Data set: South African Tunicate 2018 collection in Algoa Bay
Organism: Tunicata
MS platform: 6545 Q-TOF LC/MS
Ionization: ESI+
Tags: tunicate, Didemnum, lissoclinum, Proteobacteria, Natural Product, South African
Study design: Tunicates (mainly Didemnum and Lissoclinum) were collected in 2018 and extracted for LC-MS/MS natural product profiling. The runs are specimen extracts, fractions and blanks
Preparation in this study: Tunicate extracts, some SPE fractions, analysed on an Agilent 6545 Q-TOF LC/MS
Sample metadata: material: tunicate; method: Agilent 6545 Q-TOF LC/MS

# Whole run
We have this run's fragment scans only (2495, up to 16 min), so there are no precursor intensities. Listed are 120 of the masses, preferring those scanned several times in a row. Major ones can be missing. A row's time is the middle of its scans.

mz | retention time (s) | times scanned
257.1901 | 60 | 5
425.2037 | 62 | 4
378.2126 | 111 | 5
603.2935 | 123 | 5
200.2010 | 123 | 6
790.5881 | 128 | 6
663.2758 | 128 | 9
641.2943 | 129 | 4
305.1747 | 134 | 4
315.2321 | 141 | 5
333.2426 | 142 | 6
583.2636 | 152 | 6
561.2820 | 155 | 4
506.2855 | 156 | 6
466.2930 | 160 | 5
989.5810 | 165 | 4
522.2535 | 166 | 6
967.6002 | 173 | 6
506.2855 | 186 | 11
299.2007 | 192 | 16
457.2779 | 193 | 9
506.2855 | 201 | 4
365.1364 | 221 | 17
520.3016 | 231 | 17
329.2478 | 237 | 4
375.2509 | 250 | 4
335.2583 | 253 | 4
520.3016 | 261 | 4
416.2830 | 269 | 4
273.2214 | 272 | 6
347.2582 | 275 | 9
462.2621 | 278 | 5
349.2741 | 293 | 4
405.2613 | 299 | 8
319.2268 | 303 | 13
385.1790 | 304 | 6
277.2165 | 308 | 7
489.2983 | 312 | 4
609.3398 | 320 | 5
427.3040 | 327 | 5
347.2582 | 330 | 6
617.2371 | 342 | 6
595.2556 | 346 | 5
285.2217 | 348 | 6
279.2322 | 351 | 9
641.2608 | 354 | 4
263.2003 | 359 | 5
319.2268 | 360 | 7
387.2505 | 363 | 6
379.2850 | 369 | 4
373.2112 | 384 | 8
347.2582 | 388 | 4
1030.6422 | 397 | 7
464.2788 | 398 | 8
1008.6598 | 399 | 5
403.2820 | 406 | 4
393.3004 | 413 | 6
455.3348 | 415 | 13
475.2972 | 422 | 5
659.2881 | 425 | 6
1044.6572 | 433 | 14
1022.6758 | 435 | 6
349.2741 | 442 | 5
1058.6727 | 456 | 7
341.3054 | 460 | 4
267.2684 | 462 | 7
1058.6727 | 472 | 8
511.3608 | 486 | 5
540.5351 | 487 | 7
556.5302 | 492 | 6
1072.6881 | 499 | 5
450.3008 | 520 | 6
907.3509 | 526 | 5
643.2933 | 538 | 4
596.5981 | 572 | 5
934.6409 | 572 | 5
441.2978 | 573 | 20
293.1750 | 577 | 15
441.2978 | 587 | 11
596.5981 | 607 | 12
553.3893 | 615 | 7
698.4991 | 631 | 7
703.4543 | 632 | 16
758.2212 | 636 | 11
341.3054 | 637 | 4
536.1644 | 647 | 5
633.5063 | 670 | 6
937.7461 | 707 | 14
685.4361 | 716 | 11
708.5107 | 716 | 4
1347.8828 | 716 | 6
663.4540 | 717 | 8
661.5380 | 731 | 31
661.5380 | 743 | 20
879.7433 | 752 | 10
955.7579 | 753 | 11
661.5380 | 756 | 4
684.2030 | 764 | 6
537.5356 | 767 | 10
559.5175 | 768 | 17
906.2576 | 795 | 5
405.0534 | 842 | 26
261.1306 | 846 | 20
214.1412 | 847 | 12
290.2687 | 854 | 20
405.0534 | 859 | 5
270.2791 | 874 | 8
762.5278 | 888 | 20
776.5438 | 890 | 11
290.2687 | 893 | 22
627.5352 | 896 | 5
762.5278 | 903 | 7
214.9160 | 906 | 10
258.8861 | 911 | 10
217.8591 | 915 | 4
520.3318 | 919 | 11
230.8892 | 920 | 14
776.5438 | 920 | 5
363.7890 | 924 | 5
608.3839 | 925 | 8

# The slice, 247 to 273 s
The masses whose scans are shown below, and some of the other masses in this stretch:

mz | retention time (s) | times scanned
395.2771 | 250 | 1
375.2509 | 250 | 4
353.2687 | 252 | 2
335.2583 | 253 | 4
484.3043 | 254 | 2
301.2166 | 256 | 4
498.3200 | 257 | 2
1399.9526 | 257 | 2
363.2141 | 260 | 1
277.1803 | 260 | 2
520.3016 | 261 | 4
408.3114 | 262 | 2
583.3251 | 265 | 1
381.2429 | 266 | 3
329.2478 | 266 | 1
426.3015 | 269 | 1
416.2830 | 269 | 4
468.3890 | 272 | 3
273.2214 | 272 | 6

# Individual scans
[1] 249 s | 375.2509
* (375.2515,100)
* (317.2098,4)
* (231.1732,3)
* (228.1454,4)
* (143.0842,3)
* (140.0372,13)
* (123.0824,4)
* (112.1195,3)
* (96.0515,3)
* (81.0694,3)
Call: Tentative composition C23H35O4+. This scan alone may not settle the call.

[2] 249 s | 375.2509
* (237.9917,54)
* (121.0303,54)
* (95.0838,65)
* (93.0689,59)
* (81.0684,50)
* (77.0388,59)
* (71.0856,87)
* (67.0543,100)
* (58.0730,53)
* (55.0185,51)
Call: Tentative composition C21H36NaO4+. Estimated probability 0.69.
Assigned peaks: 55.0185 C3H3O+ | 67.0543 C5H7+ | 71.0856 C5H11+ | 77.0388 C6H5+ | 93.0689 C7H9+

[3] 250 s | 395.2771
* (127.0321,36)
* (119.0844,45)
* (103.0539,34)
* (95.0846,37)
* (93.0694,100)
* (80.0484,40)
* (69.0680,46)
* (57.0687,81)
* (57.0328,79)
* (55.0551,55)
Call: Low-mass fragments fit 103.0539 C8H7+, 95.0846 C7H11+, 93.0694 C7H9+, 57.0328 C3H5O+, 55.0551 C4H7+.

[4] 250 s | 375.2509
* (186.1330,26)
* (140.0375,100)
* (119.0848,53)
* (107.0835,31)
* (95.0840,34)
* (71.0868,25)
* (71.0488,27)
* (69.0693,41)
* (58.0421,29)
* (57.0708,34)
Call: Tentative composition C23H35O4+. This scan alone may not settle the call. Much of the strong signal is not assigned to this ion.

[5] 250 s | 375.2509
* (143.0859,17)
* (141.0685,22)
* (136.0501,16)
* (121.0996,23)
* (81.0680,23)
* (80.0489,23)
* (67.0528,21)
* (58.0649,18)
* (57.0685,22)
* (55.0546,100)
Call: Tentative composition C23H35O4+. This scan alone may not settle the call.

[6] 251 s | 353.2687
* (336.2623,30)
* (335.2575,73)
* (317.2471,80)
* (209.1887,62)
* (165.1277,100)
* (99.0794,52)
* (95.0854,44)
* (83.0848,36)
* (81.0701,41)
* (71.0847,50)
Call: Ion C21H37O4+, likely [M+H]+ of C21H36O4; structure open. Estimated probability 0.89.
Assigned peaks: 71.0847 C5H11+ | 81.0701 C6H9+ | 83.0848 C6H11+ | 95.0854 C7H11+ | 99.0794 C6H11O+ | 165.1277 C11H17O+ | 209.1887 C14H25O+ | 317.2471 C21H33O2+ (loss of 2 H2O) | 335.2575 C21H35O3+ (loss of H2O)

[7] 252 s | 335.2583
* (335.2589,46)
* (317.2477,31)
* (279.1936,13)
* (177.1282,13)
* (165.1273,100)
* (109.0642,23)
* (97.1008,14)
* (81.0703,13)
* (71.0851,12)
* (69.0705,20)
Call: Elutes with scan 6, and together they fit one molecule, C21H36O4, as [M+H]+ there and [M+H-H2O]+ here. That would make the ion C21H35O3+.
Assigned peaks: 69.0705 C5H9+ | 71.0851 C5H11+ | 81.0703 C6H9+ | 97.1008 C7H13+ | 109.0642 C7H9O+ | 165.1273 C11H17O+ | 177.1282 C12H17O+ | 317.2477 C21H33O2+ (loss of H2O) | 335.2589 precursor

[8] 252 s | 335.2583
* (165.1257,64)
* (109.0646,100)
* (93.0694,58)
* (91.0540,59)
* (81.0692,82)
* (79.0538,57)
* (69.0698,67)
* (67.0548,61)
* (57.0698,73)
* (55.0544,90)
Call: Appears at about the same time as scan 6, and together they fit one molecule, C21H36O4, as [M+H]+ there and [M+H-H2O]+ here. So this ion is probably C21H35O3+.
Assigned peaks: 55.0544 C4H7+ | 57.0698 C4H9+ | 67.0548 C5H7+ | 69.0698 C5H9+ | 79.0538 C6H7+ | 81.0692 C6H9+ | 91.0540 C7H7+ | 93.0694 C7H9+ | 109.0646 C7H9O+

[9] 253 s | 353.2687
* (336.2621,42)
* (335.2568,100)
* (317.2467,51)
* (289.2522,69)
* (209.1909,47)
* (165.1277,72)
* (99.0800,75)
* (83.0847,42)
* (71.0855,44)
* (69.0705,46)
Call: Ion C21H37O4+, likely [M+H]+ of C21H36O4; structure open. Estimated probability 0.88.
Assigned peaks: 69.0705 C5H9+ | 71.0855 C5H11+ | 83.0847 C6H11+ | 99.0800 C6H11O+ | 165.1277 C11H17O+ | 209.1909 C14H25O+ | 289.2522 C20H33O+ (loss of CH2O2 + H2O) | 317.2467 C21H33O2+ (loss of 2 H2O) | 335.2568 C21H35O3+ (loss of H2O)

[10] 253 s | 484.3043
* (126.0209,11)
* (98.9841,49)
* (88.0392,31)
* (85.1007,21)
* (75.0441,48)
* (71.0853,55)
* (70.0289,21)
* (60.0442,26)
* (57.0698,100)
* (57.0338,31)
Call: Likely the lipid LPS O-16:0 (C22H46NO8P, [M+H]+). Estimated probability 0.85.
Assigned peaks: 57.0338 C3H5O+ | 57.0698 C4H9+ | 60.0442 C2H6NO+ | 70.0289 C3H4NO+ | 71.0853 C5H11+ | 75.0441 C3H7O2+ | 85.1007 C6H13+ | 88.0392 C3H6NO2+ | 98.9841 H4O4P+

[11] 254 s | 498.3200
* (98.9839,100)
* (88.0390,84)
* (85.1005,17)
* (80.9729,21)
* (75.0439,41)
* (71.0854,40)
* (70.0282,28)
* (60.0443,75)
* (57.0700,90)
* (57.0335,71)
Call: Tentatively the lipid LPS O-17:0 (C23H48NO8P, [M+H]+). Estimated probability 0.87.
Assigned peaks: 57.0335 C3H5O+ | 57.0700 C4H9+ | 60.0443 C2H6NO+ | 70.0282 C3H4NO+ | 71.0854 C5H11+ | 75.0439 C3H7O2+ | 80.9729 H2O3P+ | 85.1005 C6H13+ | 88.0390 C3H6NO2+ | 98.9839 H4O4P+

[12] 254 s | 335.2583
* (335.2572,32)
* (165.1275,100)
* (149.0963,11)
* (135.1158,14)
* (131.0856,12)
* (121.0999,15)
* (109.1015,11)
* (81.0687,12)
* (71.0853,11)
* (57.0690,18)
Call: Appears at about the same time as scan 6, and the two masses fit one molecule, C21H36O4, as [M+H]+ there and [M+H-H2O]+ here. That would make the ion C21H35O3+.
Assigned peaks: 57.0690 C4H9+ | 71.0853 C5H11+ | 109.1015 C8H13+ | 131.0856 C10H11+ | 135.1158 C10H15+ | 149.0963 C10H13O+ | 165.1275 C11H17O+ | 335.2572 precursor

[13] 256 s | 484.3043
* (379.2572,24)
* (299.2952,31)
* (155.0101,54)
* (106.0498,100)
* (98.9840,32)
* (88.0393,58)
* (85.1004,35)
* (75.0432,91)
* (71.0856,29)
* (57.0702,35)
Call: [M+H]+ of LPS O-16:0, C22H46NO8P. Estimated probability 0.95.
Assigned peaks: 57.0702 C4H9+ | 71.0856 C5H11+ | 75.0432 C3H7O2+ | 85.1004 C6H13+ | 88.0393 C3H6NO2+ | 98.9840 H4O4P+ | 106.0498 C3H8NO3+ | 155.0101 C3H8O5P+ | 299.2952 C19H39O2+

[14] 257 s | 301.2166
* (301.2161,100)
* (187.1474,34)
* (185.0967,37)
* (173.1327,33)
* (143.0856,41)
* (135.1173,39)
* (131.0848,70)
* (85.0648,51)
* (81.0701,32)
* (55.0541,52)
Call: The ion is C20H29O2+. Estimated probability 1.00.
Assigned peaks: 55.0541 C4H7+ | 81.0701 C6H9+ | 85.0648 C5H9O+ | 131.0848 C10H11+ | 135.1173 C10H15+ | 143.0856 C11H11+ | 173.1327 C13H17+ | 185.0967 C13H13O+ | 187.1474 C14H19+ | 301.2161 precursor

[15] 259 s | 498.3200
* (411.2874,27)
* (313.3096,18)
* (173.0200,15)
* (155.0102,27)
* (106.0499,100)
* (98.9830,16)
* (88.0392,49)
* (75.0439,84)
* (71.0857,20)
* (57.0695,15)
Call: Tentatively the lipid LPS O-17:0 (C23H48NO8P, [M+H]+). Estimated probability 0.82.
Assigned peaks: 57.0695 C4H9+ | 71.0857 C5H11+ | 75.0439 C3H7O2+ | 88.0392 C3H6NO2+ | 106.0499 C3H8NO3+ | 155.0102 C3H8O5P+ | 173.0200 C3H10O6P+ | 313.3096 C20H41O2+ | 411.2874 C20H44O6P+ (loss of C3H5NO2)

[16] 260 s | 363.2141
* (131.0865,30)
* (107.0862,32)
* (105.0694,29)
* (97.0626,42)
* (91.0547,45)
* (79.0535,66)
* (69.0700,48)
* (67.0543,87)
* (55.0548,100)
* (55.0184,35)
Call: Tentative composition C19H32NaO5+. Estimated probability 0.57.
Assigned peaks: 55.0184 C3H3O+ | 55.0548 C4H7+ | 67.0543 C5H7+ | 69.0700 C5H9+ | 79.0535 C6H7+ | 91.0547 C7H7+ | 97.0626 C4H10NaO+ | 105.0694 C8H9+ | 107.0862 C8H11+

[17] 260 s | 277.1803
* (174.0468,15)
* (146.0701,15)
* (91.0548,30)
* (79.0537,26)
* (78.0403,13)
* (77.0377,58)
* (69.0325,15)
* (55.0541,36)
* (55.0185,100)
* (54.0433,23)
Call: The ion is C17H25O3+. Estimated probability 0.94.
Possible structures for C17H24O3 [M+H]+ (probability): Panaquinquecol 7, CCCCCCCC1OC1CC#CC#CC(=O)CCO, p=0.08 | Gymnasterkoreayne e, C=CCCCCCC=CC(O)C#CC#CC(O)C(C)O, p=0.04 | something else, p=0.88
Assigned peaks: 55.0185 C3H3O+ | 55.0541 C4H7+ | 69.0325 C4H5O+ | 77.0377 C6H5+ | 79.0537 C6H7+ | 91.0548 C7H7+

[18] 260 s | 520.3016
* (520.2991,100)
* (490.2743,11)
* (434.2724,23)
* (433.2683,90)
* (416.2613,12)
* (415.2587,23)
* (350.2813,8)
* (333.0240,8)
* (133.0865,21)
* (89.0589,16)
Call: Tentatively the lipid LPS O-17:0 (C23H48NO8P, [M+Na]+). Estimated probability 0.57.
Assigned peaks: 89.0589 C4H9O2+ | 133.0865 C6H13O3+ | 350.2813 C18H41NO3P+ | 433.2683 C20H43NaO6P+ (loss of C3H5NO2) | 520.2991 precursor

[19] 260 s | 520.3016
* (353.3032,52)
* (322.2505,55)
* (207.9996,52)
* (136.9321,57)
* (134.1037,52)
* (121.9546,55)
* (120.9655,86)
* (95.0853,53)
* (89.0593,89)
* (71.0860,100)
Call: Tentatively the lipid LPS O-17:0 (C23H48NO8P, [M+Na]+). Another ion of the same compound would help confirm this. Estimated probability 0.76.
Assigned peaks: 71.0860 C5H11+ | 89.0593 C4H9O2+ | 95.0853 C7H11+

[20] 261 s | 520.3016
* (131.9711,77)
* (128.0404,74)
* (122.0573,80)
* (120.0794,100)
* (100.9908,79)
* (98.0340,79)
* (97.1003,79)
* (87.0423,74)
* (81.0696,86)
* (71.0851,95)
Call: The ion is C23H48NNaO8P+. Another ion of the same compound would help confirm this.

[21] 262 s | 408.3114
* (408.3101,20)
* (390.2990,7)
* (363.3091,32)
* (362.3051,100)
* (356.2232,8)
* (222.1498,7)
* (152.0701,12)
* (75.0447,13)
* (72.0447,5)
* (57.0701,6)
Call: Ion C24H42NO4+, likely [M+H]+ of C24H41NO4; structure open. Estimated probability 0.98.
Possible structures for C24H41NO4 [M+H]+ (probability): CCCCCCCCCCCCCCCNC(Cc1ccc(O)c(O)c1)C(=O)O, p=0.12 | something else, p=0.88
Assigned peaks: 57.0701 C4H9+ | 72.0447 C3H6NO+ | 75.0447 C3H7O2+ | 152.0701 C8H10NO2+ | 222.1498 C13H20NO2+ | 362.3051 C23H40NO2+ (loss of CH2O2) | 390.2990 C24H40NO3+ (loss of H2O) | 408.3101 precursor

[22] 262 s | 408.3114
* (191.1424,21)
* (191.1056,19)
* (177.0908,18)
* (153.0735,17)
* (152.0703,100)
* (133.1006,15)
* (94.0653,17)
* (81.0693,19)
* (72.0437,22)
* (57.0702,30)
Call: Ion C24H42NO4+, likely [M+H]+ of C24H41NO4; structure open. Estimated probability 0.85.
Possible structures for C24H41NO4 [M+H]+ (probability): CCCCCCCCCCCCCCCNC(Cc1ccc(O)c(O)c1)C(=O)O, p=0.15 | CCCCCCCCCCCCCCCC(=O)NCC(O)c1ccc(O)c(O)c1 (in silico), p=0.12 | CCCCCCCCCCCCCCCC(=O)OCc1cnc(C)c(O)c1CO, p=0.07 | something else, p=0.66
Assigned peaks: 57.0702 C4H9+ | 72.0437 C3H6NO+ | 81.0693 C6H9+ | 94.0653 C6H8N+ | 133.1006 C10H13+ | 152.0703 C8H10NO2+ | 177.0908 C11H13O2+ | 191.1056 C12H15O2+ | 191.1424 C13H19O+

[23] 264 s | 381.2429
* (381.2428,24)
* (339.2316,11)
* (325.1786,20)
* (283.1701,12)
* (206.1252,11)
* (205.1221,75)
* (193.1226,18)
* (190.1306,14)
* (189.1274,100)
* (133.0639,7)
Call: Tentative composition C25H33O3+. Estimated probability 0.66.
Assigned peaks: 133.0639 C9H9O+ | 189.1274 C13H17O+ | 193.1226 C12H17O2+ | 205.1221 C13H17O2+ | 283.1701 C19H23O2+ (loss of C6H10O) | 325.1786 C21H25O3+ (loss of C4H8) | 339.2316 C23H31O2+ (loss of C2H2O) | 381.2428 precursor

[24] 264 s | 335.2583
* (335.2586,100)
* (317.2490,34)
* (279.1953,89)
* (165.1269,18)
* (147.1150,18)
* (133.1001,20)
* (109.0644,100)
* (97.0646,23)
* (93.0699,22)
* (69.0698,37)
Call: This mass peaks at the same time as that of scan 6, and together they fit one molecule, C21H36O4, as [M+H]+ there and [M+H-H2O]+ here. So this ion is probably C21H35O3+.
Assigned peaks: 69.0698 C5H9+ | 93.0699 C7H9+ | 97.0646 C6H9O+ | 109.0644 C7H9O+ | 133.1001 C10H13+ | 165.1269 C11H17O+ | 279.1953 C17H27O3+ (loss of C4H8) | 317.2490 C21H33O2+ (loss of H2O) | 335.2586 precursor

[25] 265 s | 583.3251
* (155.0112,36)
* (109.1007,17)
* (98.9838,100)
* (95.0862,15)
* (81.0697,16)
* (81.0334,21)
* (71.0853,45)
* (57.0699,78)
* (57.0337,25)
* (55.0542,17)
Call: Likely the lipid LPI 18:0 (C27H53O12P, [M+H-H2O]+). This scan alone may not settle the call. Estimated probability 0.78.
Assigned peaks: 55.0542 C4H7+ | 57.0337 C3H5O+ | 57.0699 C4H9+ | 71.0853 C5H11+ | 81.0334 C5H5O+ | 81.0697 C6H9+ | 95.0862 C7H11+ | 98.9838 H4O4P+ | 109.1007 C8H13+ | 155.0112 C3H8O5P+

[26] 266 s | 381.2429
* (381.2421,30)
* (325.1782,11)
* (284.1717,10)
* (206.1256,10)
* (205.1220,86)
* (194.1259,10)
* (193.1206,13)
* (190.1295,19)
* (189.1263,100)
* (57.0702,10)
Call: The ion is C25H33O3+. This scan alone may not settle the call. Estimated probability 0.90.
Assigned peaks: 57.0702 C4H9+ | 189.1263 C13H17O+ | 205.1220 C13H17O2+ | 325.1782 C21H25O3+ (loss of C4H8) | 381.2421 precursor

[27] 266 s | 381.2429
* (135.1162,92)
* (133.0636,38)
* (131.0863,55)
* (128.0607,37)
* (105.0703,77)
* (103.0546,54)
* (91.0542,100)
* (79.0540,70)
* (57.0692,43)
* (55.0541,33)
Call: Tentative composition C25H33O3+. Estimated probability 0.85. Likely class: Steroids and steroid derivatives.
Possible structures for C25H32O3 [M+H]+ (probability): Nilestriol, C#CC1(O)C(O)CC2C3CCc4cc(OC5CCCC5)ccc4C3CCC21C, p=0.46 | C#CC1(O)CCC2C3CCc4cc(OC5CCCC5)ccc4C3C(O)CC21C, p=0.05 | something else, p=0.49
Assigned peaks: 55.0541 C4H7+ | 57.0692 C4H9+ | 79.0540 C6H7+ | 91.0542 C7H7+ | 103.0546 C8H7+ | 105.0703 C8H9+ | 131.0863 C10H11+ | 135.1162 C10H15+

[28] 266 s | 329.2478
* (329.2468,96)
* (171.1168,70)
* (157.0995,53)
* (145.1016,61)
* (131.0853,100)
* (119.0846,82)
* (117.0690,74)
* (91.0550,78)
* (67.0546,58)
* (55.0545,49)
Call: The ion is C22H33O2+. Estimated probability 1.00.
Assigned peaks: 55.0545 C4H7+ | 67.0546 C5H7+ | 91.0550 C7H7+ | 117.0690 C9H9+ | 119.0846 C9H11+ | 131.0853 C10H11+ | 145.1016 C11H13+ | 171.1168 C13H15+ | 329.2468 precursor

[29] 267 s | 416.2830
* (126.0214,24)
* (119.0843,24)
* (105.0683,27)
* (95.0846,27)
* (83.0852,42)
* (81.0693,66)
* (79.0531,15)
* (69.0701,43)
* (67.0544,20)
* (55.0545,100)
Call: Tentative composition C22H42NO4S+. Estimated probability 0.76.
Assigned peaks: 55.0545 C4H7+ | 67.0544 C5H7+ | 69.0701 C5H9+ | 81.0693 C6H9+ | 83.0852 C6H11+ | 95.0846 C7H11+ | 126.0214 C2H8NO3S+

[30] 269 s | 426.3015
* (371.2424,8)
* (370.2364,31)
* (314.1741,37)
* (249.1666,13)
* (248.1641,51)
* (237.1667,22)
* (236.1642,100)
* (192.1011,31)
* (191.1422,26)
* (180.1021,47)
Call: Formula candidates: C27H40NO3+, score 0.62. Top candidate: [M+H]+ of C27H39NO3. If C27H40NO3+: fragment formulas: 370.2364 C23H32NO3+, 314.1741 C19H24NO3+, 248.1641 C15H22NO2+, 236.1642 C14H22NO2+, 192.1011 C11H14NO2+, 191.1422 C13H19O+, 180.1021 C10H14NO2+.

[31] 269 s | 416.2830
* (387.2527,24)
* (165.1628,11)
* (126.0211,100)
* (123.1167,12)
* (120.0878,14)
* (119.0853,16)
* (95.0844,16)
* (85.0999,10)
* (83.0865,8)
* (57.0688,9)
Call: Tentatively the lipid FA 20:2 amide of taurine (C22H41NO4S, [M+H]+). Estimated probability 0.57.
Assigned peaks: 119.0853 C9H11+ | 123.1167 C9H15+ | 126.0211 C2H8NO3S+ | 165.1628 C12H21+

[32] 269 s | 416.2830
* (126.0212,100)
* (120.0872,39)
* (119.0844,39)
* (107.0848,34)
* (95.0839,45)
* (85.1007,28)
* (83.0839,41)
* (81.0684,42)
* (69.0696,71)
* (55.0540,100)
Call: Tentatively the lipid FA 20:2 amide of taurine (C22H41NO4S, [M+H]+). Estimated probability 0.57.
Assigned peaks: 55.0540 C4H7+ | 69.0696 C5H9+ | 85.1007 C6H13+ | 107.0848 C8H11+ | 126.0212 C2H8NO3S+

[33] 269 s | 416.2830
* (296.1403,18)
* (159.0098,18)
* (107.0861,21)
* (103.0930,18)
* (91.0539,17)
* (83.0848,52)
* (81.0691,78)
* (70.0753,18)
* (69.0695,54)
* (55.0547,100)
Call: Tentative composition C22H42NO4S+. Estimated probability 0.57.
Assigned peaks: 55.0547 C4H7+ | 69.0695 C5H9+ | 81.0691 C6H9+ | 83.0848 C6H11+ | 91.0539 C7H7+ | 107.0861 C8H11+

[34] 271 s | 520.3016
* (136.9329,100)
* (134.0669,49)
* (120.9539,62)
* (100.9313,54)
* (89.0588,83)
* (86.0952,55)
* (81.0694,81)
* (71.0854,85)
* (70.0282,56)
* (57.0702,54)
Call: Low-mass fragments fit 89.0588 C4H9O2+, 81.0694 C6H9+, 71.0854 C5H11+, 70.0282 C3H4NO+, 57.0702 C4H9+.

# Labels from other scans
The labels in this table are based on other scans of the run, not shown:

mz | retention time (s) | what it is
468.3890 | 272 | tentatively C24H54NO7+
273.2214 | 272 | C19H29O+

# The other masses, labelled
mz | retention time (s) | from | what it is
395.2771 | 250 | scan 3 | unknown
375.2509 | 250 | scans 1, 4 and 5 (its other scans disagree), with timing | tentatively C23H35O4+, though it may just be [M+Na]+ of the molecule that gives 353.2687 (C21H36O4)
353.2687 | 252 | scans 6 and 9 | probably C21H36O4 [M+H]+
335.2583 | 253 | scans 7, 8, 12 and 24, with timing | probably [M+H-H2O]+ of the molecule that gives 353.2687 (C21H36O4)
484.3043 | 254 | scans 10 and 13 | likely LPS O-16:0, C22H46NO8P [M+H]+
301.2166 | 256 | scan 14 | C20H29O2+
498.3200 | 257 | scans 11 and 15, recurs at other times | tentatively LPS O-17:0, C23H48NO8P [M+H]+ (perhaps background, or a peak's tail)
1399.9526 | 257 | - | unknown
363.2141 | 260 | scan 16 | tentatively C19H32NaO5+
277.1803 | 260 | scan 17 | C17H25O3+
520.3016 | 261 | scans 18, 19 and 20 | tentatively LPS O-17:0, C23H48NO8P [M+Na]+
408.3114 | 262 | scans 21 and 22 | probably C24H41NO4 [M+H]+
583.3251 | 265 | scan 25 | likely LPI 18:0, C27H53O12P [M+H-H2O]+
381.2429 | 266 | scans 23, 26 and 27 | tentatively C25H33O3+
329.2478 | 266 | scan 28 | C22H33O2+
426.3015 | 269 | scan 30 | unknown
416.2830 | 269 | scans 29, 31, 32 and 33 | tentatively FA 20:2 amide of taurine, C22H41NO4S [M+H]+

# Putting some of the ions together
- At 252 s, 2 masses probably come from one molecule, C21H36O4: 353.2687 [M+H]+ and 335.2583 [M+H-H2O]+.